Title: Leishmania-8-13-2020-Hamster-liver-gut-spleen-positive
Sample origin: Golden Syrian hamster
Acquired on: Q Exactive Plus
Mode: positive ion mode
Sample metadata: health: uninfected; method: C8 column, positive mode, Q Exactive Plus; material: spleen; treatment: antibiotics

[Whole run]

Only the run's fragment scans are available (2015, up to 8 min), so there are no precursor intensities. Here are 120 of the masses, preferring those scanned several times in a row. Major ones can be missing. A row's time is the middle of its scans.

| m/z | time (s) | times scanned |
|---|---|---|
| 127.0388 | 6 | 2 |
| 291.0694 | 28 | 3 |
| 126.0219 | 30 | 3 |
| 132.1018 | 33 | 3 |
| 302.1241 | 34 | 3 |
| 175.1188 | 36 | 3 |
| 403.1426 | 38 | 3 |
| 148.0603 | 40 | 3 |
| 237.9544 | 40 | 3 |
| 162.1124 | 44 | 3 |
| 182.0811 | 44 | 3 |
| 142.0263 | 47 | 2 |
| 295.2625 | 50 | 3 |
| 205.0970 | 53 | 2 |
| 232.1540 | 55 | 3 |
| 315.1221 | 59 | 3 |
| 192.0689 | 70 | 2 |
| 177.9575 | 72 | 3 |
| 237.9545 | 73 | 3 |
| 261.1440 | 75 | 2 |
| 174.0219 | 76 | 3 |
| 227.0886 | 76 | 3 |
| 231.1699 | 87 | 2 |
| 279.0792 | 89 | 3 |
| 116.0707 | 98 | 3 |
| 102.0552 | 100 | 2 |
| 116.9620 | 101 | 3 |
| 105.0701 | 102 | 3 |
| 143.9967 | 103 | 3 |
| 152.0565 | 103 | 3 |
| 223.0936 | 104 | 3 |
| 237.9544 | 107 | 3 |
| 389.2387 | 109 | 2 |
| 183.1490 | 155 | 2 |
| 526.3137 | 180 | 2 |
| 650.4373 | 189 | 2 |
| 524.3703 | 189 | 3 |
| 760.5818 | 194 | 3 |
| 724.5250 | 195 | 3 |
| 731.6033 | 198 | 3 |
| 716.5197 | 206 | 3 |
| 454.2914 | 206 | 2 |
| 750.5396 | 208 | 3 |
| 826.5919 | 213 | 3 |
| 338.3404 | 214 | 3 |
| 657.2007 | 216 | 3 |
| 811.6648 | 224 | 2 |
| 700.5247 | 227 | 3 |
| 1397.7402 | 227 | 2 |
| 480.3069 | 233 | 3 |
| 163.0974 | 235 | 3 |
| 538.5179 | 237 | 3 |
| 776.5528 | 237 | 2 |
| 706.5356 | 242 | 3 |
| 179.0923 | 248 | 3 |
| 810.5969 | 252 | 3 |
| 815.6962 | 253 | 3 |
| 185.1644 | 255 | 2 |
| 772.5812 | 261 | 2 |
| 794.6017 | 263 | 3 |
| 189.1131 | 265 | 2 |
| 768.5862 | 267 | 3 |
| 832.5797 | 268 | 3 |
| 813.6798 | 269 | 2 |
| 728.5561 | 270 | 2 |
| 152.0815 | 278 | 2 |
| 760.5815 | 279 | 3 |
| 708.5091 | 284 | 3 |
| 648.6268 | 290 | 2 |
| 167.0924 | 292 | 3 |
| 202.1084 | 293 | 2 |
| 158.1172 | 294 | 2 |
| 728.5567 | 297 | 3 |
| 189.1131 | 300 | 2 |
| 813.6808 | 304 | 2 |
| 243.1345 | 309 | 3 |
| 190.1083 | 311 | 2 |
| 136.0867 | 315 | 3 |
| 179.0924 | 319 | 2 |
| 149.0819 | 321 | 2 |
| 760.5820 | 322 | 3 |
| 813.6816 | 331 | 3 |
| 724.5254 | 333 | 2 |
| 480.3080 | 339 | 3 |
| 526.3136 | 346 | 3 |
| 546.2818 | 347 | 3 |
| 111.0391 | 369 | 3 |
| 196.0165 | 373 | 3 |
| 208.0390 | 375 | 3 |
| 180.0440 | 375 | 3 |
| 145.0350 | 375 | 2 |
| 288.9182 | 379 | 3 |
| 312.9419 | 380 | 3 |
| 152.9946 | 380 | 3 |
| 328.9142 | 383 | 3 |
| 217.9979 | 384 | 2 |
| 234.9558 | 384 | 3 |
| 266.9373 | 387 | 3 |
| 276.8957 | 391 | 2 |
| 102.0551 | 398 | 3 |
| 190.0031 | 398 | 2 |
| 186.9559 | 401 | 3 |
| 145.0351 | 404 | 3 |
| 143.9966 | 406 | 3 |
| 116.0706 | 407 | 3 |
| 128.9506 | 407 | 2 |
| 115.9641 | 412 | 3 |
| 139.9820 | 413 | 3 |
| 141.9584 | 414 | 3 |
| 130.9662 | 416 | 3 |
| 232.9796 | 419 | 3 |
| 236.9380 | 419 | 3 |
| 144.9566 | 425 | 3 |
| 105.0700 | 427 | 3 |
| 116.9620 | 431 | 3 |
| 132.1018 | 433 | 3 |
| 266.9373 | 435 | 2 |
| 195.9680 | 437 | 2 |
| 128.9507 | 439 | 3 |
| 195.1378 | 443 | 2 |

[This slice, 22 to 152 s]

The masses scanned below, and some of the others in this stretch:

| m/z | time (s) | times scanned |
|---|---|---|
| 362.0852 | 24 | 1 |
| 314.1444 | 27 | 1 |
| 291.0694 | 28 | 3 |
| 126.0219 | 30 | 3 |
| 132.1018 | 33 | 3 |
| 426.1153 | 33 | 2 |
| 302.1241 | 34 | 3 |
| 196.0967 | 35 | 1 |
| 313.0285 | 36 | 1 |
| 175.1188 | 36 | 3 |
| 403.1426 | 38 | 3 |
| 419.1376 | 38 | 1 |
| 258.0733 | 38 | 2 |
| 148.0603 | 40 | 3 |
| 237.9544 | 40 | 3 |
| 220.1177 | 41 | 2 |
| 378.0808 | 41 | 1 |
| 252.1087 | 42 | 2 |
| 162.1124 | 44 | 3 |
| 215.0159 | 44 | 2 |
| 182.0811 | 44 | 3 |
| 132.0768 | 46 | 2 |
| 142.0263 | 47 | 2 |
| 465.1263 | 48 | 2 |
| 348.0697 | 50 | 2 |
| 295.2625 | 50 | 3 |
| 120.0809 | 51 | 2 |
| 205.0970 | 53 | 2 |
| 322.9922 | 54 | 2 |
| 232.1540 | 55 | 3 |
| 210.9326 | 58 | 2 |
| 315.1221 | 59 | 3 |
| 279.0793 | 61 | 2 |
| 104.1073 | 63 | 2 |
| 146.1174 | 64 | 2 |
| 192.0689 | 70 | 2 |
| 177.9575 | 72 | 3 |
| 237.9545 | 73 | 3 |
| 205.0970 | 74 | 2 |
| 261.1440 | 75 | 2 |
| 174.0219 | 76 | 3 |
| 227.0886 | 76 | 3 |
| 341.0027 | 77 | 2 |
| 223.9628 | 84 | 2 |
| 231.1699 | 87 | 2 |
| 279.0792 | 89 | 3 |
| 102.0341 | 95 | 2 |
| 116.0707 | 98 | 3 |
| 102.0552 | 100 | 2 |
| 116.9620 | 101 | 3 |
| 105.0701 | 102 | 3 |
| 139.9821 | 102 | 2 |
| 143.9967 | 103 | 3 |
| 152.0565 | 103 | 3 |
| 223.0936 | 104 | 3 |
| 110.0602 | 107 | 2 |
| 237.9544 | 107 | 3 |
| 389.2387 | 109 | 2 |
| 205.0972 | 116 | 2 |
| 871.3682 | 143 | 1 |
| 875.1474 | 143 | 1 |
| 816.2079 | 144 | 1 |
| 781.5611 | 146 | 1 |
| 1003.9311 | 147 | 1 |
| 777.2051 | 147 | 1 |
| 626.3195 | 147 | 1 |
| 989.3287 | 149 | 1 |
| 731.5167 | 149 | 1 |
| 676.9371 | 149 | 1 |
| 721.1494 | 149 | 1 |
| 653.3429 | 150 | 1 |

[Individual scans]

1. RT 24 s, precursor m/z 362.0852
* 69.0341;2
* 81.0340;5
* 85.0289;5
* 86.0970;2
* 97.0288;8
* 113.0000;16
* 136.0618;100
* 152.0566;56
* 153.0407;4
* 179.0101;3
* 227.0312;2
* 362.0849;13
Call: Level 3: related to the [M+H]+ ion of 3'-AMP, Nc1ncnc2c1ncn2C1OC(CO)C(OP(=O)(O)O)C1O, with +CH2 (+14.0157 Da). Likely C11H16N5O7P, observed as [M+H]+. The formula is firmer than the structure.
Peaks: 69.0341 C4H5O+; 85.0289 C4H5O2+; 97.0288 C5H5O2+; 113.0000 CH6O4P+; 136.0618 C5H6N5+; 362.0849 C11H17N5O7P+ precursor

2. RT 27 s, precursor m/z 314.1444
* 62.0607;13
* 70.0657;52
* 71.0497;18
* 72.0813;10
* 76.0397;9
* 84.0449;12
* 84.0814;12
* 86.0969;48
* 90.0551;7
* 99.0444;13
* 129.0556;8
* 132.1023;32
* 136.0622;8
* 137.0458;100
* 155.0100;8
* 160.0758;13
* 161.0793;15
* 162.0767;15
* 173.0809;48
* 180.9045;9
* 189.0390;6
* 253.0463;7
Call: Fragments with one fitting formula: 132.1023 C6H14NO2+, 129.0556 C6H9O3+, 99.0444 C5H7O2+, 90.0551 C3H8NO2+, 86.0969 C5H12N+, 84.0814 C5H10N+, 84.0449 C4H6NO+, 76.0397 C2H6NO2+, 72.0813 C4H10N+, 71.0497 C4H7O+, 70.0657 C4H8N+, 62.0607 C2H8NO+.

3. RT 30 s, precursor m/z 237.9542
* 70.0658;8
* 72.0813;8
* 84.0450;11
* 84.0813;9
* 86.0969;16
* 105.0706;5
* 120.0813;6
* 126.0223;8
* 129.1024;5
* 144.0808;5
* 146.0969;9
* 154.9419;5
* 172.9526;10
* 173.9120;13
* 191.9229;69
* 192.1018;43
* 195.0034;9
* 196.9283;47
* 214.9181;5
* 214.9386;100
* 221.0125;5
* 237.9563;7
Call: Probably not a sample metabolite as such: iron adduct ion, FeC6H4N3O4+. (p = 0.65)

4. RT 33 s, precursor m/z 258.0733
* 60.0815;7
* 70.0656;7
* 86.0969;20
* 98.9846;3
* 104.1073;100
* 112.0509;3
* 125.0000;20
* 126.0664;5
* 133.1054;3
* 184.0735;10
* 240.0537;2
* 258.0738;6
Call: [M+K]+ of C9H17NO5, probably pantothenic acid, CC(C)(CO)C(O)C(=O)NCCC(=O)O. Another ion of the same compound would help confirm this. (p = 0.78).
Peaks: 60.0815 C3H10N+; 70.0656 C4H8N+; 86.0969 C5H12N+; 104.1073 C5H14NO+; 125.0000 C4H6KO2+; 258.0738 C9H17KNO5+ precursor

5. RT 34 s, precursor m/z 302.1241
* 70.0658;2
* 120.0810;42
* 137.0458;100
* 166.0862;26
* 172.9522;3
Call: Fragments with one fitting formula: 120.0810 C8H10N+.

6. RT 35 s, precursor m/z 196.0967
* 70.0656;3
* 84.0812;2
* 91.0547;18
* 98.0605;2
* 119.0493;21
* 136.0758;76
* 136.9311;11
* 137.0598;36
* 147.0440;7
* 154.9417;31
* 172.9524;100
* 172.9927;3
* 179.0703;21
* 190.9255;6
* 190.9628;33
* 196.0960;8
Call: Ion formula C10H14NO3+; adduct and structure open. Some main peaks are unassigned, so the spectrum may be mixed.

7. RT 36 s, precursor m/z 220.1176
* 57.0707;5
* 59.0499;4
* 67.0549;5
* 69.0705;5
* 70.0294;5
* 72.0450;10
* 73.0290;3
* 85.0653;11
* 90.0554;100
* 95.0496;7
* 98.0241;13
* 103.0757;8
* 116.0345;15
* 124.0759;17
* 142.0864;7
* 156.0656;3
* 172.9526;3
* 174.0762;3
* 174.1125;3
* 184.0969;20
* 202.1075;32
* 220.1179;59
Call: Comes out with scan 4, and together they fit one molecule, C9H17NO5, as [M+K]+ there and [M+H]+ here. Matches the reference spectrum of pantothenic acid. Formula C9H17NO5, ion [M+H]+, structure CC(C)(CO)C(O)C(=O)NCCC(=O)O.
Peaks: 57.0707 C4H9+; 59.0499 C3H7O+; 67.0549 C5H7+; 69.0705 C5H9+; 70.0294 C3H4NO+; 72.0450 C3H6NO+; 73.0290 C3H5O2+; 85.0653 C5H9O+; 90.0554 C3H8NO2+; 95.0496 C6H7O+; 98.0241 C4H4NO2+; 103.0757 C5H11O2+; 116.0345 C4H6NO3+; 124.0759 C7H10NO+; 142.0864 C7H12NO2+; 174.1125 C8H16NO3+; 184.0969 C9H14NO3+; 202.1075 C9H16NO4+; 220.1179 C9H18NO5+ precursor

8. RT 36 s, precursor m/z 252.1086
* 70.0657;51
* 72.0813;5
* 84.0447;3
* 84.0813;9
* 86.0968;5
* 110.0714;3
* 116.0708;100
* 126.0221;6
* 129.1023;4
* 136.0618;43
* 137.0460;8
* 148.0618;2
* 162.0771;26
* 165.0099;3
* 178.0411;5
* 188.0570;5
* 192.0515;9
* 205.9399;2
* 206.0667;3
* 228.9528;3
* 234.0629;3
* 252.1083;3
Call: C10H14N5O3+; most likely C10H13N5O3 as [M+H]+. No structure assigned. A better scan would help confirm this. (p = 0.85).
Peaks: 70.0657 C4H8N+; 72.0813 C4H10N+; 84.0813 C5H10N+; 116.0708 C5H10NO2+; 136.0618 C5H6N5+; 137.0460 C5H5N4O+; 162.0771 C7H8N5+; 188.0570 C8H6N5O+; 192.0515 C7H6N5O2+; 252.1083 C10H14N5O3+ precursor

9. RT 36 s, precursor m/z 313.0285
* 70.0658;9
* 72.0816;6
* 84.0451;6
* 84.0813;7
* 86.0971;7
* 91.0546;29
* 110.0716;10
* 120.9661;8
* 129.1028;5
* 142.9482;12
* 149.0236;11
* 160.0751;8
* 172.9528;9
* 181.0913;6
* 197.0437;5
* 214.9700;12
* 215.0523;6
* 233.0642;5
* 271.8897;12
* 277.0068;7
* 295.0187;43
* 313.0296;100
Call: Mass differences fit H2O to 295.0187, HPO3 to 233.0642, H3PO4 to 215.0523. Fragments with one fitting formula: 110.0716 C5H8N3+, 91.0546 C7H7+, 86.0971 C5H12N+, 84.0813 C5H10N+, 84.0451 C4H6NO+, 72.0816 C4H10N+, 70.0658 C4H8N+.

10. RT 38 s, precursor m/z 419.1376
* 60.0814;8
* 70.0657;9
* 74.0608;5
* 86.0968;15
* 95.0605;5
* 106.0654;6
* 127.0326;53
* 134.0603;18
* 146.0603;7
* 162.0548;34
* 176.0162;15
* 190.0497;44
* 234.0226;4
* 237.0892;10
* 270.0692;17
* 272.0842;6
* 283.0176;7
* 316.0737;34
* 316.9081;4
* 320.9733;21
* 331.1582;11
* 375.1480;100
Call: Candidate ion formulas, none certain: C19H23N4O5S+ 0.42. Fragments with one fitting formula: 106.0654 C7H8N+, 95.0605 C5H7N2+, 86.0968 C5H12N+, 70.0657 C4H8N+, 60.0814 C3H10N+.

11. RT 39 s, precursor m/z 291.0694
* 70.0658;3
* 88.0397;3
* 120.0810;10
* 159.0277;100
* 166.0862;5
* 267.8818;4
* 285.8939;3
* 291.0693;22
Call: [M+Na]+ of C10H12N4O5, probably Inosine, O=c1nc[nH]c2c1ncn2C1OC(CO)C(O)C1O. (p = 0.76).
Ranked candidates for C10H12N4O5 [M+Na]+: Inosine, O=c1nc[nH]c2c1ncn2C1OC(CO)C(O)C1O 0.76; Allopurinol riboside, OCC1OC(n2ncc3c(O)ncnc32)C(O)C1O 0.04; other 0.20
Peaks: 120.0810 C8H10N+; 159.0277 C5H4N4NaO+; 166.0862 C9H12NO2+; 291.0693 C10H12N4NaO5+ precursor

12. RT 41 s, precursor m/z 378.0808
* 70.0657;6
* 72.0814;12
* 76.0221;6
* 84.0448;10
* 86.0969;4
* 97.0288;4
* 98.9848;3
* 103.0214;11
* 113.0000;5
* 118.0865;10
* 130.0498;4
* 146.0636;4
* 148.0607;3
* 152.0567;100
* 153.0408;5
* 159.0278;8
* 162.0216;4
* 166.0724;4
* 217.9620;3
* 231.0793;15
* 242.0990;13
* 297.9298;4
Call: Ion formula probably C11H17N5O8P+. (p = 0.59).
Ranked candidates for C11H16N5O8P [M+H]+: COP(=O)(O)OCC1OC(n2cnc3c(=O)[nH]c(N)nc32)C(O)C1O 0.05; COC1C(O)C(COP(=O)(O)O)OC1n1cnc2c(=O)[nH]c(N)nc21 0.04; COC1C(COP(=O)(O)O)OC(n2cnc3c(=O)[nH]c(N)nc32)C1O 0.04; COC1C(OP(=O)(O)O)C(CO)OC1n1cnc2c(=O)[nH]c(N)nc21 0.03; other 0.84
Peaks: 70.0657 C4H8N+; 72.0814 C4H10N+; 84.0448 C4H6NO+; 86.0969 C5H12N+; 113.0000 CH6O4P+; 118.0865 C5H12NO2+; 130.0498 C5H8NO3+; 166.0724 C6H8N5O+

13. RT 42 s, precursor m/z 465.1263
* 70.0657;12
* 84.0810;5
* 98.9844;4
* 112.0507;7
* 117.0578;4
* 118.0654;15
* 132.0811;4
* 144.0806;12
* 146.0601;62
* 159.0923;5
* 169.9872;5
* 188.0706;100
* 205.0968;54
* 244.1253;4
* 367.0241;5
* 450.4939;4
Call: Fragments with one fitting formula: 159.0923 C10H11N2+, 144.0806 C10H10N+, 118.0654 C8H8N+, 112.0507 C4H6N3O+, 70.0657 C4H8N+.

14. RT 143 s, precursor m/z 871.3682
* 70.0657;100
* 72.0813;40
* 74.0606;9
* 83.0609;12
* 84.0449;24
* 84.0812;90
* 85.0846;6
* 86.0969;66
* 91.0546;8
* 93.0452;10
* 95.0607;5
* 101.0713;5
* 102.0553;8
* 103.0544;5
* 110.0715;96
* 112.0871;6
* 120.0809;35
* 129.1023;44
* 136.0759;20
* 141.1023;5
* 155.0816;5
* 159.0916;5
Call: Fragments with one fitting formula: 159.0916 C10H11N2+, 120.0809 C8H10N+, 112.0871 C5H10N3+, 110.0715 C5H8N3+, 103.0544 C8H7+, 102.0553 C4H8NO2+, 95.0607 C5H7N2+, 93.0452 C5H5N2+, 91.0546 C7H7+, 86.0969 C5H12N+, 84.0812 C5H10N+, 84.0449 C4H6NO+, 83.0609 C4H7N2+, 74.0606 C3H8NO+, 72.0813 C4H10N+, 70.0657 C4H8N+.

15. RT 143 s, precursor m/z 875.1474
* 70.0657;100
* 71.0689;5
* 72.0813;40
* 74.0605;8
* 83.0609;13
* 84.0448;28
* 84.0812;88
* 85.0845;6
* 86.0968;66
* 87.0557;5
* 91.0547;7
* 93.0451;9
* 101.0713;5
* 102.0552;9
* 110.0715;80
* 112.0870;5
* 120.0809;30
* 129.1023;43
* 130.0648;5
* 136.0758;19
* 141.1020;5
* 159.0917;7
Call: Fragments with one fitting formula: 159.0917 C10H11N2+, 120.0809 C8H10N+, 112.0870 C5H10N3+, 110.0715 C5H8N3+, 102.0552 C4H8NO2+, 101.0713 C4H9N2O+, 93.0451 C5H5N2+, 91.0547 C7H7+, 86.0968 C5H12N+, 84.0812 C5H10N+, 84.0448 C4H6NO+, 83.0609 C4H7N2+, 74.0605 C3H8NO+, 72.0813 C4H10N+, 70.0657 C4H8N+.

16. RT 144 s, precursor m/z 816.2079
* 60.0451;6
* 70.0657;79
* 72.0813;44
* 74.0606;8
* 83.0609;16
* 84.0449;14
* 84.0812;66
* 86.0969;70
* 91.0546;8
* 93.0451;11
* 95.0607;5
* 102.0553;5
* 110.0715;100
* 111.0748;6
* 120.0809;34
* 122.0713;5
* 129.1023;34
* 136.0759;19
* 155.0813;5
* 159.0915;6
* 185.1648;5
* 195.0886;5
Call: Fragments with one fitting formula: 159.0915 C10H11N2+, 122.0713 C6H8N3+, 120.0809 C8H10N+, 110.0715 C5H8N3+, 102.0553 C4H8NO2+, 93.0451 C5H5N2+, 91.0546 C7H7+, 86.0969 C5H12N+, 84.0812 C5H10N+, 84.0449 C4H6NO+, 83.0609 C4H7N2+, 74.0606 C3H8NO+, 72.0813 C4H10N+, 70.0657 C4H8N+, 60.0451 C2H6NO+.

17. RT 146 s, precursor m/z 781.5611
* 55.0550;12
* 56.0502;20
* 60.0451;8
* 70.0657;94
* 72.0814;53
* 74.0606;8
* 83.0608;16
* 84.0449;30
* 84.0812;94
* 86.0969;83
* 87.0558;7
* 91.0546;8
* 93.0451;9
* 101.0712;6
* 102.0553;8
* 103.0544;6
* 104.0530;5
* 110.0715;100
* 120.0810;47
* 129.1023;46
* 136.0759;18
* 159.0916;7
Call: Fragments with one fitting formula: 159.0916 C10H11N2+, 120.0810 C8H10N+, 110.0715 C5H8N3+, 103.0544 C8H7+, 102.0553 C4H8NO2+, 101.0712 C4H9N2O+, 93.0451 C5H5N2+, 91.0546 C7H7+, 87.0558 C3H7N2O+, 86.0969 C5H12N+, 84.0812 C5H10N+, 84.0449 C4H6NO+, 83.0608 C4H7N2+, 74.0606 C3H8NO+, 72.0814 C4H10N+, 70.0657 C4H8N+, 60.0451 C2H6NO+, 56.0502 C3H6N+, 55.0550 C4H7+.

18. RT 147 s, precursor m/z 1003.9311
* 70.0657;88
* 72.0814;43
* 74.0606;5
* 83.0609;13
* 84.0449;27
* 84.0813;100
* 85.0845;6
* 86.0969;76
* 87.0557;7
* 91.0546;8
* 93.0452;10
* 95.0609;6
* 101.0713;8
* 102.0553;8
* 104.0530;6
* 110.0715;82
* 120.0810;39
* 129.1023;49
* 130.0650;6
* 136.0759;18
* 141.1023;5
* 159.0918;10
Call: Fragments with one fitting formula: 159.0918 C10H11N2+, 130.0650 C9H8N+, 120.0810 C8H10N+, 110.0715 C5H8N3+, 102.0553 C4H8NO2+, 101.0713 C4H9N2O+, 95.0609 C5H7N2+, 93.0452 C5H5N2+, 91.0546 C7H7+, 87.0557 C3H7N2O+, 86.0969 C5H12N+, 84.0813 C5H10N+, 84.0449 C4H6NO+, 83.0609 C4H7N2+, 74.0606 C3H8NO+, 72.0814 C4H10N+, 70.0657 C4H8N+.

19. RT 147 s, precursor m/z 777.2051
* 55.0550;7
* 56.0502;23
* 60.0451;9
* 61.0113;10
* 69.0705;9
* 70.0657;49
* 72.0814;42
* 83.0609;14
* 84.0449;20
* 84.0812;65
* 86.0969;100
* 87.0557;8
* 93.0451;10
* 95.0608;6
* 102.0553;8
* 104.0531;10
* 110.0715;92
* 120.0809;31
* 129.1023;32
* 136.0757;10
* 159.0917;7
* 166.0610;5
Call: Fragments with one fitting formula: 159.0917 C10H11N2+, 120.0809 C8H10N+, 110.0715 C5H8N3+, 102.0553 C4H8NO2+, 95.0608 C5H7N2+, 93.0451 C5H5N2+, 87.0557 C3H7N2O+, 86.0969 C5H12N+, 84.0812 C5H10N+, 84.0449 C4H6NO+, 83.0609 C4H7N2+, 72.0814 C4H10N+, 70.0657 C4H8N+, 69.0705 C5H9+, 60.0451 C2H6NO+, 56.0502 C3H6N+, 55.0550 C4H7+.

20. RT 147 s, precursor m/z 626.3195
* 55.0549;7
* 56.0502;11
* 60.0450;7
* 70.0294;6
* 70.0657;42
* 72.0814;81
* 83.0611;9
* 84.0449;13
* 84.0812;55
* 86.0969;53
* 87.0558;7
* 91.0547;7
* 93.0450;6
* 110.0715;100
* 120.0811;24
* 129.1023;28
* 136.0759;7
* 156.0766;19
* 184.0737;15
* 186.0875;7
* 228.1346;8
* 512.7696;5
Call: Fragments with one fitting formula: 156.0766 C6H10N3O2+, 120.0811 C8H10N+, 110.0715 C5H8N3+, 93.0450 C5H5N2+, 91.0547 C7H7+, 87.0558 C3H7N2O+, 86.0969 C5H12N+, 84.0812 C5H10N+, 84.0449 C4H6NO+, 83.0611 C4H7N2+, 72.0814 C4H10N+, 70.0657 C4H8N+, 70.0294 C3H4NO+, 60.0450 C2H6NO+, 56.0502 C3H6N+, 55.0549 C4H7+.

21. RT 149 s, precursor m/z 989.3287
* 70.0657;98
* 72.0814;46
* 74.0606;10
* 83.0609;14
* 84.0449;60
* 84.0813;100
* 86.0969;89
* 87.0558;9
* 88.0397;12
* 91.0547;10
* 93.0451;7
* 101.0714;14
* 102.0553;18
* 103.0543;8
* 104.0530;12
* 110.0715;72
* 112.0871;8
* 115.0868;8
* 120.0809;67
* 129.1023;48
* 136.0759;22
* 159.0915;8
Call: Fragments with one fitting formula: 159.0915 C10H11N2+, 120.0809 C8H10N+, 115.0868 C5H11N2O+, 112.0871 C5H10N3+, 110.0715 C5H8N3+, 103.0543 C8H7+, 102.0553 C4H8NO2+, 101.0714 C4H9N2O+, 93.0451 C5H5N2+, 91.0547 C7H7+, 88.0397 C3H6NO2+, 87.0558 C3H7N2O+, 86.0969 C5H12N+, 84.0813 C5H10N+, 84.0449 C4H6NO+, 83.0609 C4H7N2+, 74.0606 C3H8NO+, 72.0814 C4H10N+, 70.0657 C4H8N+.

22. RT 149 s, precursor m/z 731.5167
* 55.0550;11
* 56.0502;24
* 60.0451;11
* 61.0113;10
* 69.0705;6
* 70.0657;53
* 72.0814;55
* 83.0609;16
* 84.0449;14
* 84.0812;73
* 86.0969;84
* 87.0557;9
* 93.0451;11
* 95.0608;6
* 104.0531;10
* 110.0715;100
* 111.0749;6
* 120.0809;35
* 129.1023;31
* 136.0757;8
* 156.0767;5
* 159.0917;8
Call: Fragments with one fitting formula: 159.0917 C10H11N2+, 156.0767 C6H10N3O2+, 120.0809 C8H10N+, 110.0715 C5H8N3+, 95.0608 C5H7N2+, 93.0451 C5H5N2+, 87.0557 C3H7N2O+, 86.0969 C5H12N+, 84.0812 C5H10N+, 84.0449 C4H6NO+, 83.0609 C4H7N2+, 72.0814 C4H10N+, 70.0657 C4H8N+, 69.0705 C5H9+, 60.0451 C2H6NO+, 56.0502 C3H6N+, 55.0550 C4H7+.

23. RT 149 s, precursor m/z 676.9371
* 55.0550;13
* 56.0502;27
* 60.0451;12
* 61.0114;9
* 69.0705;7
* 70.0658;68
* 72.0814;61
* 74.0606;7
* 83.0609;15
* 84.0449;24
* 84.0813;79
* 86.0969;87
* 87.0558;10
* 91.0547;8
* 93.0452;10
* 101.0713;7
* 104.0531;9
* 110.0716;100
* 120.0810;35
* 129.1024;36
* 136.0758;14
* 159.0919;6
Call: Fragments with one fitting formula: 159.0919 C10H11N2+, 120.0810 C8H10N+, 101.0713 C4H9N2O+, 93.0452 C5H5N2+, 91.0547 C7H7+, 87.0558 C3H7N2O+, 86.0969 C5H12N+, 84.0813 C5H10N+, 84.0449 C4H6NO+, 83.0609 C4H7N2+, 74.0606 C3H8NO+, 72.0814 C4H10N+, 70.0658 C4H8N+, 69.0705 C5H9+, 60.0451 C2H6NO+, 56.0502 C3H6N+, 55.0550 C4H7+.

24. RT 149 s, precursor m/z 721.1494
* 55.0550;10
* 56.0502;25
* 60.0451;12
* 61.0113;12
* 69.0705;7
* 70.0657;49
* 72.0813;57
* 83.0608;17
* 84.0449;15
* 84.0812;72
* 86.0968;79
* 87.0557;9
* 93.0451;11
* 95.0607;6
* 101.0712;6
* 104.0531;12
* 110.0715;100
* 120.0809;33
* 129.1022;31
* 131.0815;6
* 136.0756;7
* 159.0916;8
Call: Fragments with one fitting formula: 159.0916 C10H11N2+, 131.0815 C5H11N2O2+, 120.0809 C8H10N+, 110.0715 C5H8N3+, 101.0712 C4H9N2O+, 95.0607 C5H7N2+, 93.0451 C5H5N2+, 87.0557 C3H7N2O+, 86.0968 C5H12N+, 84.0812 C5H10N+, 84.0449 C4H6NO+, 83.0608 C4H7N2+, 72.0813 C4H10N+, 70.0657 C4H8N+, 69.0705 C5H9+, 60.0451 C2H6NO+, 56.0502 C3H6N+, 55.0550 C4H7+.

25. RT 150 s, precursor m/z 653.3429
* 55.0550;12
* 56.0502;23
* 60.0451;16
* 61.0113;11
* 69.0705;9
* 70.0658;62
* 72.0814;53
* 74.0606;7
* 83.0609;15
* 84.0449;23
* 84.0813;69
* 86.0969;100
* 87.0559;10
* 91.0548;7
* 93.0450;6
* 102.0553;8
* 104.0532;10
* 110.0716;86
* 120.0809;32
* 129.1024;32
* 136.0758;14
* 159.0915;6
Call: Fragments with one fitting formula: 159.0915 C10H11N2+, 120.0809 C8H10N+, 102.0553 C4H8NO2+, 93.0450 C5H5N2+, 91.0548 C7H7+, 87.0559 C3H7N2O+, 86.0969 C5H12N+, 84.0813 C5H10N+, 84.0449 C4H6NO+, 83.0609 C4H7N2+, 74.0606 C3H8NO+, 72.0814 C4H10N+, 70.0658 C4H8N+, 69.0705 C5H9+, 60.0451 C2H6NO+, 56.0502 C3H6N+, 55.0550 C4H7+.

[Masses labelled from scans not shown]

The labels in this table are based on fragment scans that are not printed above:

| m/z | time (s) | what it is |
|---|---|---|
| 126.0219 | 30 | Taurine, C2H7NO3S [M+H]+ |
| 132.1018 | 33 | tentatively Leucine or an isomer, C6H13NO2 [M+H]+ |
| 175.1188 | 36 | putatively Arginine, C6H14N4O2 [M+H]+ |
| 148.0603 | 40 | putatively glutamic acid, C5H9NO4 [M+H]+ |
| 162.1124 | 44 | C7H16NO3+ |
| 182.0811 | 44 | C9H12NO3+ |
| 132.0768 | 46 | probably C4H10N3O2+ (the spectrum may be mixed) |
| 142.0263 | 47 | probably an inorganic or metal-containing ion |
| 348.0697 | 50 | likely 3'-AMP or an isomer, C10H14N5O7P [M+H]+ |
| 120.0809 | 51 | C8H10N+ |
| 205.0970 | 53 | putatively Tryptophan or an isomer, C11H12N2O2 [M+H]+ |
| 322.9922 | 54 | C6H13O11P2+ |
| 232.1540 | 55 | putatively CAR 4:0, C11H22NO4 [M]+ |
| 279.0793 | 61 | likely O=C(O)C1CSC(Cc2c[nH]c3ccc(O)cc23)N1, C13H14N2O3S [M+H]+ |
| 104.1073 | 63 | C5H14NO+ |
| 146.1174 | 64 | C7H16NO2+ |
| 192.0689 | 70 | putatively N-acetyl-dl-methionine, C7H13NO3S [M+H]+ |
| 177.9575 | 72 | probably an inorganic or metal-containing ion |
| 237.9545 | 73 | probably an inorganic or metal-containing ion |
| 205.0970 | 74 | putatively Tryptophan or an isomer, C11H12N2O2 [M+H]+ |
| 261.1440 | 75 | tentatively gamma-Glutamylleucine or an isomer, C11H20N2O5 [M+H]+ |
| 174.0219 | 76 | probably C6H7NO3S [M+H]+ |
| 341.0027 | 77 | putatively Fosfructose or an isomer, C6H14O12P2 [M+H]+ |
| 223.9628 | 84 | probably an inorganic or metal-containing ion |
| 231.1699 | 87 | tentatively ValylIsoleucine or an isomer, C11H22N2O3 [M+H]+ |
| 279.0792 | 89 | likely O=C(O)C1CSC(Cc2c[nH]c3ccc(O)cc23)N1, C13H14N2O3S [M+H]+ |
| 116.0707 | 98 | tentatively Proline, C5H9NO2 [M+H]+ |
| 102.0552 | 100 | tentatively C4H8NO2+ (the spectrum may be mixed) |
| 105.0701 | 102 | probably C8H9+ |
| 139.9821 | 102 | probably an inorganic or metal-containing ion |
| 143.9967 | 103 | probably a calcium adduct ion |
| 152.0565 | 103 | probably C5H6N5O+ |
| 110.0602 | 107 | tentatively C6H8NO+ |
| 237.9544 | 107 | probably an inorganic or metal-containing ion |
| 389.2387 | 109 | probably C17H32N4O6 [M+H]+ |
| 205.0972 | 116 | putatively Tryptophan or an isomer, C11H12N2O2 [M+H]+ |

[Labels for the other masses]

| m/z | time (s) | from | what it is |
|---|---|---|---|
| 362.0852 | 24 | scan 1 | probably C11H16N5O7P [M+H]+ |
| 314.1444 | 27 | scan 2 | unassigned |
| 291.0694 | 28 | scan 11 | likely Inosine, C10H12N4O5 [M+Na]+ |
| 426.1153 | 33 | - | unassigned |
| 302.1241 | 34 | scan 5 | unassigned |
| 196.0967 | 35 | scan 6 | probably C10H14NO3+ (the spectrum may be mixed) |
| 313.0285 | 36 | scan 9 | unassigned |
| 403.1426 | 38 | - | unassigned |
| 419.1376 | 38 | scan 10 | unassigned |
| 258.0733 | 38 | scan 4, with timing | probably [M+K]+ of the molecule that gives 220.1177 (putatively pantothenic acid) |
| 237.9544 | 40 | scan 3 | probably an iron adduct ion |
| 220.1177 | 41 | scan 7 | putatively pantothenic acid, C9H17NO5 [M+H]+ |
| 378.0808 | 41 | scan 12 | tentatively C11H17N5O8P+ |
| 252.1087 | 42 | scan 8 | probably C10H13N5O3 [M+H]+ |
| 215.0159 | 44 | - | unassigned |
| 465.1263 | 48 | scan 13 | unassigned |
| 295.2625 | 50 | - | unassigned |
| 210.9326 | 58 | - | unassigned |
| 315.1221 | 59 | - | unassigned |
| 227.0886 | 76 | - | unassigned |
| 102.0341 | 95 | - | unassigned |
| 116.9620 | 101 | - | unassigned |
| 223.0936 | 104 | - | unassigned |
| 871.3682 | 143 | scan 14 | unassigned |
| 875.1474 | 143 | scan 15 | unassigned |
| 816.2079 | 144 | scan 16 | unassigned |
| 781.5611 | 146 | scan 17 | unassigned |
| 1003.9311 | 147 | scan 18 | unassigned |
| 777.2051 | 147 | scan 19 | unassigned |
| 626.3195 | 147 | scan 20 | unassigned |
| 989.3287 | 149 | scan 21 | unassigned |
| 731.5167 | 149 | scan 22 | unassigned |
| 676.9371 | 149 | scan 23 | unassigned |
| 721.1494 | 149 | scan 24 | unassigned |
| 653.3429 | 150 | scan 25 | unassigned |

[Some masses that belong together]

- At 41 s, 2 masses probably come from one molecule, putatively pantothenic acid (C9H17NO5): 220.1177 [M+H]+ and 258.0733 [M+K]+.